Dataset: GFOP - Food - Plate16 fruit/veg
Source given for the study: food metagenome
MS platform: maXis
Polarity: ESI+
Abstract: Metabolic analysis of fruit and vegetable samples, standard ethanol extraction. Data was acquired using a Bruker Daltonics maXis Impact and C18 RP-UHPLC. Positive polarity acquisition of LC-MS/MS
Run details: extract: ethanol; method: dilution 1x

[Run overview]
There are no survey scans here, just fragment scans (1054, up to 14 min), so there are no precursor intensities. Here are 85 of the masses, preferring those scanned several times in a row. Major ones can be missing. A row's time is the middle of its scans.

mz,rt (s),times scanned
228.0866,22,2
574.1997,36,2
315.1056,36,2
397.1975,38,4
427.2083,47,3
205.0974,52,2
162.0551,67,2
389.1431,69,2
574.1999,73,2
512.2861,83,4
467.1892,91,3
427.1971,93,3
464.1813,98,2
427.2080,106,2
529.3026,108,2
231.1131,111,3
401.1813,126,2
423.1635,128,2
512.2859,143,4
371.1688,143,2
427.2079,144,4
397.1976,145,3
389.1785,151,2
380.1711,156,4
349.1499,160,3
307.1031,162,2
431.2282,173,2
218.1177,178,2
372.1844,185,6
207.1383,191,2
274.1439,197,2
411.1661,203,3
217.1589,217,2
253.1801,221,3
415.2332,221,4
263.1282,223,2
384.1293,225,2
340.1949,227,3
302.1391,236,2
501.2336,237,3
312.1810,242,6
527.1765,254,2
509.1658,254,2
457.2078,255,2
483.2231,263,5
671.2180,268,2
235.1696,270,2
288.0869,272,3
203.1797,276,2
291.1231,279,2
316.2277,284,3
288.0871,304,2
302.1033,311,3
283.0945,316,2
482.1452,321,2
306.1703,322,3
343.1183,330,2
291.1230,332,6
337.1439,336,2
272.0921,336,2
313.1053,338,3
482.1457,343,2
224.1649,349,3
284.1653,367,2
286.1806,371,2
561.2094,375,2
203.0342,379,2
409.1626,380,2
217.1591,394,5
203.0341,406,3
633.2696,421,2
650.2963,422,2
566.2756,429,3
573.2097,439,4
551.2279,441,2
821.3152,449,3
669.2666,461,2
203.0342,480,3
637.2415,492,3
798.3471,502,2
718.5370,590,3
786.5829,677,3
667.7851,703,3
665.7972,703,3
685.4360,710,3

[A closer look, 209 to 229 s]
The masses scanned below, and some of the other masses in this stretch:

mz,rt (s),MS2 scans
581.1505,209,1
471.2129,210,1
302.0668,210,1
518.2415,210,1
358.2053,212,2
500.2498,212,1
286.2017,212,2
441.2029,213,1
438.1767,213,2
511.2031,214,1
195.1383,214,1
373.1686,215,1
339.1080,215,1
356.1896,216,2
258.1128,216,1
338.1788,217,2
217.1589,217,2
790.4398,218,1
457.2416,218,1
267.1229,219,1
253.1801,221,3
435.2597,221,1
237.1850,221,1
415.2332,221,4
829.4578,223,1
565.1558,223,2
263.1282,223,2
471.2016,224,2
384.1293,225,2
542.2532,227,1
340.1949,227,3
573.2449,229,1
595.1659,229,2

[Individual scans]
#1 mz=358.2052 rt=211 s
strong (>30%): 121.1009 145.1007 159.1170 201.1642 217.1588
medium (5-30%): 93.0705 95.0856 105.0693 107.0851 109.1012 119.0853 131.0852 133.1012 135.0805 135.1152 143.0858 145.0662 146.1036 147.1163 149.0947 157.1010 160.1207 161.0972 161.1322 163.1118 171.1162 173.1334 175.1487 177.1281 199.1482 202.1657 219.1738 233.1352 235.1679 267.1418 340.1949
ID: Likely formula C18H31NO4S ([M+H]+, ion C18H32NO4S+).
Peak assignments: 340.1949 = C18H30NO3S+ (H2O lost) | 267.1418 = C15H23O2S+ (C3H9NO2 lost) | 233.1352 = C15H21S+ | 219.1738 = C15H23O+ | 217.1588 = C15H21O+ | 201.1642 = C15H21+ | 199.1482 = C15H19+ | 177.1281 = C12H17O+ | 175.1487 = C13H19+ | 173.1334 = C13H17+ | 171.1162 = C13H15+ | 163.1118 = C11H15O+ | 161.1322 = C12H17+ | 159.1170 = C12H15+ | 157.1010 = C12H13+ | 147.1163 = C11H15+ | 145.1007 = C11H13+ | 143.0858 = C11H11+ | 135.0805 = C9H11O+ | 133.1012 = C10H13+ | 131.0852 = C10H11+ | 121.1009 = C9H13+ | 119.0853 = C9H11+ | 109.1012 = C8H13+ | 107.0851 = C8H11+ | 105.0693 = C8H9+ | 95.0856 = C7H11+ | 93.0705 = C7H9+

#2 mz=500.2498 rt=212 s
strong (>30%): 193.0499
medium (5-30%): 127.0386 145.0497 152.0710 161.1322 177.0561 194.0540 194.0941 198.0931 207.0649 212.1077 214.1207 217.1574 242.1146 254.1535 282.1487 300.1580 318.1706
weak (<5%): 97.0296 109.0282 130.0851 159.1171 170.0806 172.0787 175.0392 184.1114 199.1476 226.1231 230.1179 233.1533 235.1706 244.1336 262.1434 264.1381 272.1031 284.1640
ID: Ion formula probably C24H38NO10+.
Peak assignments: 318.1706 = C18H24NO4+ | 264.1381 = C18H18NO+ | 254.1535 = C17H20NO+ | 244.1336 = C15H18NO2+ | 230.1179 = C14H16NO2+ | 226.1231 = C15H16NO+ | 212.1077 = C14H14NO+ | 207.0649 = C11H11O4+ | 199.1476 = C15H19+ | 194.0941 = C11H14O3+• | 193.0499 = C10H9O4+ | 161.1322 = C12H17+ | 159.1171 = C12H15+ | 152.0710 = C8H10NO2+ | 145.0497 = C6H9O4+ | 127.0386 = C6H7O3+

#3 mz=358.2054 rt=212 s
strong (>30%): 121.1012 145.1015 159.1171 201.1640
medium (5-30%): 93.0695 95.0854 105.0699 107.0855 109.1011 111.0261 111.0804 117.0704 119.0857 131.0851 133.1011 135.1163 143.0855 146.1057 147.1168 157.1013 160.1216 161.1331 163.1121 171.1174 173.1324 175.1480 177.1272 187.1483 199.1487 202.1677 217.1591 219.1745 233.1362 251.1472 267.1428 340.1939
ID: Ion formula probably C18H32NO4S+.
Peak assignments: 340.1939 = C18H30NO3S+ (H2O lost) | 251.1472 = C15H23OS+ | 233.1362 = C15H21S+ | 219.1745 = C15H23O+ | 217.1591 = C15H21O+ | 201.1640 = C15H21+ | 199.1487 = C15H19+ | 187.1483 = C14H19+ | 177.1272 = C12H17O+ | 175.1480 = C13H19+ | 173.1324 = C13H17+ | 171.1174 = C13H15+ | 163.1121 = C11H15O+ | 161.1331 = C12H17+ | 159.1171 = C12H15+ | 157.1013 = C12H13+ | 147.1168 = C11H15+ | 145.1015 = C11H13+ | 143.0855 = C11H11+ | 135.1163 = C10H15+ | 133.1011 = C10H13+ | 131.0851 = C10H11+ | 121.1012 = C9H13+ | 119.0857 = C9H11+ | 117.0704 = C9H9+ | 111.0804 = C7H11O+ | 111.0261 = C6H7S+ | 109.1011 = C8H13+ | 107.0855 = C8H11+ | 105.0699 = C8H9+ | 95.0854 = C7H11+ | 93.0695 = C7H9+

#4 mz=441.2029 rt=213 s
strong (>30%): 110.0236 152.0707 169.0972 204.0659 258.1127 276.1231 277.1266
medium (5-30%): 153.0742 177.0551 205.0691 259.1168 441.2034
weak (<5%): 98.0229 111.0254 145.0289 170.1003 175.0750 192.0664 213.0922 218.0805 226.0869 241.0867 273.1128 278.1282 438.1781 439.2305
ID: Ion formula probably C24H29N2O6+.
Peak assignments: 441.2034 = C24H29N2O6+ (precursor) | 276.1231 = C15H18NO4+ | 258.1127 = C15H16NO3+ | 226.0869 = C14H12NO2+ | 204.0659 = C11H10NO3+ | 177.0551 = C10H9O3+ | 175.0750 = C11H11O2+ | 169.0972 = C8H13N2O2+ | 152.0707 = C8H10NO2+ | 110.0236 = C5H4NO2+

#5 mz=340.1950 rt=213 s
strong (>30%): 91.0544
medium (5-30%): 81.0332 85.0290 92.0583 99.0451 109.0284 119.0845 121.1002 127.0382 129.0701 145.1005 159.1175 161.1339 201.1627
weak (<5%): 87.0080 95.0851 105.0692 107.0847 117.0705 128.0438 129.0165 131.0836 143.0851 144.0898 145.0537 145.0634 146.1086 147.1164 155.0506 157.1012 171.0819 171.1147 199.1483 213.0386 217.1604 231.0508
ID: Ion formula probably C18H30NO3S+. This ion alone may not settle the call.
Peak assignments: 201.1627 = C15H21+ | 159.1175 = C12H15+ | 145.1005 = C11H13+ | 129.0701 = C10H9+ | 127.0382 = C6H7O3+ | 121.1002 = C9H13+ | 119.0845 = C9H11+ | 117.0705 = C9H9+ | 109.0284 = C6H5O2+ | 105.0692 = C8H9+ | 91.0544 = C7H7+ | 85.0290 = C4H5O2+ | 81.0332 = C5H5O+

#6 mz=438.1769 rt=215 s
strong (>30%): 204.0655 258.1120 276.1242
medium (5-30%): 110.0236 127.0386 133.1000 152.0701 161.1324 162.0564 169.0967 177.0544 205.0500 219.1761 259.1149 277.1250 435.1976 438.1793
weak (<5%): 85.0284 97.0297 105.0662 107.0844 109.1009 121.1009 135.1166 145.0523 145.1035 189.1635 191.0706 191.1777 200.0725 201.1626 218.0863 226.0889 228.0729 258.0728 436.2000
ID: Likely formula C21H27NO9 ([M+H]+, ion C21H28NO9+). Class: Quinolines and derivatives. This scan alone may not settle the call.
Peak assignments: 438.1793 = C21H28NO9+ (precursor) | 258.1120 = C15H16NO3+ | 205.0500 = C11H9O4+ | 204.0655 = C11H10NO3+ | 177.0544 = C10H9O3+ | 161.1324 = C12H17+ | 152.0701 = C8H10NO2+ | 135.1166 = C10H15+ | 127.0386 = C6H7O3+ | 110.0236 = C5H4NO2+

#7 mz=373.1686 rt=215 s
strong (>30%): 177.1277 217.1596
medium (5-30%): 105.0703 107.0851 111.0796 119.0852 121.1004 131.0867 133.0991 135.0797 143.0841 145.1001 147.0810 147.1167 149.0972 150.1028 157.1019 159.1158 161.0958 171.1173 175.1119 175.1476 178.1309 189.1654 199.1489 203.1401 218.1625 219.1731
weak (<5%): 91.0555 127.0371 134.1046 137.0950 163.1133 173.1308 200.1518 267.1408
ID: Fragments with one fitting formula: 171.1173 C13H15+, 150.1028 C8H12N3+, 147.1167 C11H15+, 119.0852 C9H11+, 107.0851 C8H11+, 105.0703 C8H9+. Candidate ion formulas, none certain: C20H26N2O3P+, score 0.18. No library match.

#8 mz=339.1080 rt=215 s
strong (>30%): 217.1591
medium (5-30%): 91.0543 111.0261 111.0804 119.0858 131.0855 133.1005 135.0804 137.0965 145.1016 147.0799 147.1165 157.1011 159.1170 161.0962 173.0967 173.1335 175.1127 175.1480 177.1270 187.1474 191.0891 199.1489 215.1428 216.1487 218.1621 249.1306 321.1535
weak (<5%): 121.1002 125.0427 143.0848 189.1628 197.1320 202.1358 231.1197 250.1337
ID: Composition C16H19O8+; not identified further. This scan alone may not settle the call. Much of the strong signal is not assigned to this ion.

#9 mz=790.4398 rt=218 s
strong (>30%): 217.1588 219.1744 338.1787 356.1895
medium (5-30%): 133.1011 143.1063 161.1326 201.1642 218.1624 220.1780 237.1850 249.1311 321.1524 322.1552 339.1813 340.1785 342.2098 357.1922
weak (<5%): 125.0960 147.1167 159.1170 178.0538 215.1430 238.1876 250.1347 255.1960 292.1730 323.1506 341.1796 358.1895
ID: Fragments with one fitting formula: 161.1326 C12H17+, 143.1063 C8H15O2+, 133.1011 C10H13+. No formula scored well. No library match.

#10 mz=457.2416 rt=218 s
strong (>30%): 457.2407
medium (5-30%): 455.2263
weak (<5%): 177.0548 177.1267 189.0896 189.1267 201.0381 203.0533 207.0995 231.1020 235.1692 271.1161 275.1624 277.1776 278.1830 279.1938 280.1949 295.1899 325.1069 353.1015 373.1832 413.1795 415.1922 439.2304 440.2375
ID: Likely formula C21H38O9 ([M+Na]+, ion C21H38NaO9+).

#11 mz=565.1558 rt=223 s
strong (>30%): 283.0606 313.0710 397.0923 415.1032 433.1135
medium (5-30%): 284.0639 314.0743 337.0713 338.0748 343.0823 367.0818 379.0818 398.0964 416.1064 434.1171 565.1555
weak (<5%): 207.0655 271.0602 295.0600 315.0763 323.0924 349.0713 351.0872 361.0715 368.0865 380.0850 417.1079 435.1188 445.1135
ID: Likely formula C26H28O14 ([M+H]+, ion C26H29O14+).
Peak assignments: 565.1555 = C26H29O14+ (precursor) | 433.1135 = C21H21O10+ | 415.1032 = C21H19O9+ | 397.0923 = C21H17O8+ | 367.0818 = C20H15O7+ | 343.0823 = C18H15O7+ | 337.0713 = C19H13O6+ | 323.0924 = C19H15O5+ | 313.0710 = C17H13O6+ | 283.0606 = C16H11O5+
Ranked candidates for C26H28O14 [M+H]+: Isovitexin 2''-O-arabinoside, O=c1cc(-c2ccc(O)cc2)oc2cc(O)c(C3OC(CO)C(O)C(O)C3OC3OCC(O)C(O)C3O)c(O)c12: 0.10 | O=c1cc(-c2ccc(O)cc2)oc2c(C3OC(CO)C(O)C(O)C3OC3OCC(O)C(O)C3O)c(O)cc(O)c12: 0.06 | O=c1cc(-c2ccc(O)cc2)oc2c(C3OC(CO)C(O)C(O)C3OC3OC(CO)C(O)C3O)c(O)cc(O)c12: 0.04 | none of these: 0.80

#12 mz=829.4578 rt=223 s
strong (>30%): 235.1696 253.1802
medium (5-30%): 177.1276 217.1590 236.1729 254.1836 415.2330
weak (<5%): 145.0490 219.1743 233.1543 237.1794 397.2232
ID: Composition C42H69O16+; not identified further.
Peak assignments: 415.2330 = C21H35O8+ | 253.1802 = C15H25O3+ | 235.1696 = C15H23O2+ | 217.1590 = C15H21O+ | 177.1276 = C12H17O+ | 145.0490 = C6H9O4+

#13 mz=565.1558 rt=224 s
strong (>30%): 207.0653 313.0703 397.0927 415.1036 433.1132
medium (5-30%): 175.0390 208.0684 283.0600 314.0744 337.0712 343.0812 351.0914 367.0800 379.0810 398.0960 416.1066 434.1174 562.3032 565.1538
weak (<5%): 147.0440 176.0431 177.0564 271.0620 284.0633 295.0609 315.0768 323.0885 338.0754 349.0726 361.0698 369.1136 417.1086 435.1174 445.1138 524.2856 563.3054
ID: Likely formula C26H28O14 ([M+H]+, ion C26H29O14+). Class: Flavonoids.
Peak assignments: 565.1538 = C26H29O14+ (precursor) | 433.1132 = C21H21O10+ | 415.1036 = C21H19O9+ | 397.0927 = C21H17O8+ | 367.0800 = C20H15O7+ | 351.0914 = C13H19O11+ | 343.0812 = C18H15O7+ | 337.0712 = C19H13O6+ | 313.0703 = C17H13O6+ | 295.0609 = C17H11O5+ | 283.0600 = C16H11O5+ | 207.0653 = C11H11O4+ | 175.0390 = C10H7O3+
Ranked candidates for C26H28O14 [M+H]+: Isovitexin 2''-O-arabinoside, O=c1cc(-c2ccc(O)cc2)oc2cc(O)c(C3OC(CO)C(O)C(O)C3OC3OCC(O)C(O)C3O)c(O)c12: 0.10 | O=c1cc(-c2ccc(O)cc2)oc2c(C3OC(CO)C(O)C(O)C3OC3OCC(O)C(O)C3O)c(O)cc(O)c12: 0.06 | O=c1cc(-c2ccc(O)cc2)oc2c(C3OC(CO)C(O)C(O)C3OC3OC(CO)C(O)C3O)c(O)cc(O)c12: 0.04 | none of these: 0.80

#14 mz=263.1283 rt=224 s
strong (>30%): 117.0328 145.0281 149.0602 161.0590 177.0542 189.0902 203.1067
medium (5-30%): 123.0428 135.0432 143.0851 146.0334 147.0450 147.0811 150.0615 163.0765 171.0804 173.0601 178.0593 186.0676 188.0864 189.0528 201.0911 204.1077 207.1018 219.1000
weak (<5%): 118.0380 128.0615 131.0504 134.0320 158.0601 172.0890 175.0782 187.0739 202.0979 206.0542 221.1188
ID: Likely formula C15H18O4 ([M+H]+, ion C15H19O4+). Class: Cinnamic acids and derivatives.
Peak assignments: 207.1018 = C12H15O3+ (C3H4O lost) | 203.1067 = C13H15O2+ (C2H4O2 lost) | 201.0911 = C13H13O2+ (C2H6O2 lost) | 189.0902 = C12H13O2+ (C3H6O2 lost) | 177.0542 = C10H9O3+ (C5H10O lost) | 173.0601 = C11H9O2+ (C4H10O2 lost) | 171.0804 = C12H11O+ (C3H8O3 lost) | 161.0590 = C10H9O2+ | 149.0602 = C9H9O2+ | 147.0811 = C10H11O+ | 145.0281 = C9H5O2+ | 143.0851 = C11H11+ | 135.0432 = C8H7O2+ | 117.0328 = C8H5O+

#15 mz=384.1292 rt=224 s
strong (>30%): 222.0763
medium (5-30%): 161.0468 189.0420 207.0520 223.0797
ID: Likely formula C17H21NO9 ([M+H]+, ion C17H22NO9+).
Peak assignments: 222.0763 = C11H12NO4+ | 207.0520 = C10H9NO4+• | 189.0420 = C10H7NO3+•

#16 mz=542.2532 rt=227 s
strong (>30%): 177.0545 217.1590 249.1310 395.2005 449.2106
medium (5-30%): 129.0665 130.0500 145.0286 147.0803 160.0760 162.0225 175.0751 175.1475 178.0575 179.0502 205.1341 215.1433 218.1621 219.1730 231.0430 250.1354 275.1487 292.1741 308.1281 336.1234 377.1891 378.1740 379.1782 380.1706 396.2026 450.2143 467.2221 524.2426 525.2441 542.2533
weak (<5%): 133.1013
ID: Likely formula C25H39N3O8S ([M+H]+, ion C25H40N3O8S+). Class: Carboxylic acids and derivatives.
Peak assignments: 542.2533 = C25H40N3O8S+ (precursor) | 524.2426 = C25H38N3O7S+ (H2O lost) | 467.2221 = C23H35N2O6S+ (C2H5NO2 lost) | 449.2106 = C23H33N2O5S+ (C2H7NO3 lost) | 395.2005 = C20H31N2O4S+ | 380.1706 = C19H26NO7+ | 378.1740 = C20H28NO4S+ | 377.1891 = C20H29N2O3S+ | 308.1281 = C11H22N3O5S+ | 292.1741 = C17H26NOS+ | 275.1487 = C13H23O6+ | 249.1310 = C15H21OS+ | 217.1590 = C15H21O+ | 215.1433 = C15H19O+ | 205.1341 = C12H17N2O+ | 177.0545 = C10H9O3+ | 175.1475 = C13H19+ | 175.0751 = C11H11O2+ | 162.0225 = C5H8NO3S+ | 160.0760 = C10H10NO+ | 147.0803 = C10H11O+ | 145.0286 = C9H5O2+ | 133.1013 = C10H13+ | 130.0500 = C5H8NO3+ | 129.0665 = C5H9N2O2+

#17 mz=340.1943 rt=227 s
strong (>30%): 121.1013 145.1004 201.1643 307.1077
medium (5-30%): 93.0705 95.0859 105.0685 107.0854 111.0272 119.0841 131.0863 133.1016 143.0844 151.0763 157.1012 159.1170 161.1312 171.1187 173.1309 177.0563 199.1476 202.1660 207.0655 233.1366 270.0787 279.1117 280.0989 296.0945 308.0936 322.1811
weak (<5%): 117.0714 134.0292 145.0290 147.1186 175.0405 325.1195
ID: Composition C18H30NO3S+; not identified further.
Peak assignments: 233.1366 = C15H21S+ | 201.1643 = C15H21+ | 199.1476 = C15H19+ | 159.1170 = C12H15+ | 157.1012 = C12H13+ | 145.1004 = C11H13+ | 145.0290 = C9H5O2+ | 133.1016 = C10H13+ | 131.0863 = C10H11+ | 121.1013 = C9H13+ | 111.0272 = C6H7S+ | 107.0854 = C8H11+ | 95.0859 = C7H11+ | 93.0705 = C7H9+

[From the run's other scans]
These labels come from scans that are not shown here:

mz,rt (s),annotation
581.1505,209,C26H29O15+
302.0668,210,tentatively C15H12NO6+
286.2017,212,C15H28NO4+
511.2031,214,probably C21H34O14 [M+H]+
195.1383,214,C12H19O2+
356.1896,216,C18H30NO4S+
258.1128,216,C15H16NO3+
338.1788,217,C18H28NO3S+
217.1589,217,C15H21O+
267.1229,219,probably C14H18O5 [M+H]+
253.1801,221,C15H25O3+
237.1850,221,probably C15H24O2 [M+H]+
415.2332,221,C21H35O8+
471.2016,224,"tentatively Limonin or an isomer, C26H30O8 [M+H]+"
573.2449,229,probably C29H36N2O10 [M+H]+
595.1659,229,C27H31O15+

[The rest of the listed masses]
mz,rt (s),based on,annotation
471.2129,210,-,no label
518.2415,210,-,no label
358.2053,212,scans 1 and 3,probably C18H31NO4S [M+H]+
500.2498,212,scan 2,tentatively C24H38NO10+
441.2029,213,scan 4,tentatively C24H29N2O6+
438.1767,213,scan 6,probably C21H27NO9 [M+H]+
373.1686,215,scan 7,no label
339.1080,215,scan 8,probably C16H19O8+ (the spectrum may be mixed)
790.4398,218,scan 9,no label
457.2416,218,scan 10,probably C21H38O9 [M+Na]+
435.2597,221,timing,probably [M+H]+ of the molecule that gives 457.2416 (C21H38O9)
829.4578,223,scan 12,C42H69O16+
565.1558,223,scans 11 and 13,probably C26H28O14 [M+H]+
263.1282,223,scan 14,probably C15H18O4 [M+H]+
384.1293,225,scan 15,probably C17H21NO9 [M+H]+
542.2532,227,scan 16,probably C25H39N3O8S [M+H]+
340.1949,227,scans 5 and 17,tentatively C18H30NO3S+

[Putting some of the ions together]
- At 218 s, 2 masses probably come from one molecule, C21H38O9: 457.2416 [M+Na]+ and 435.2597 [M+H]+.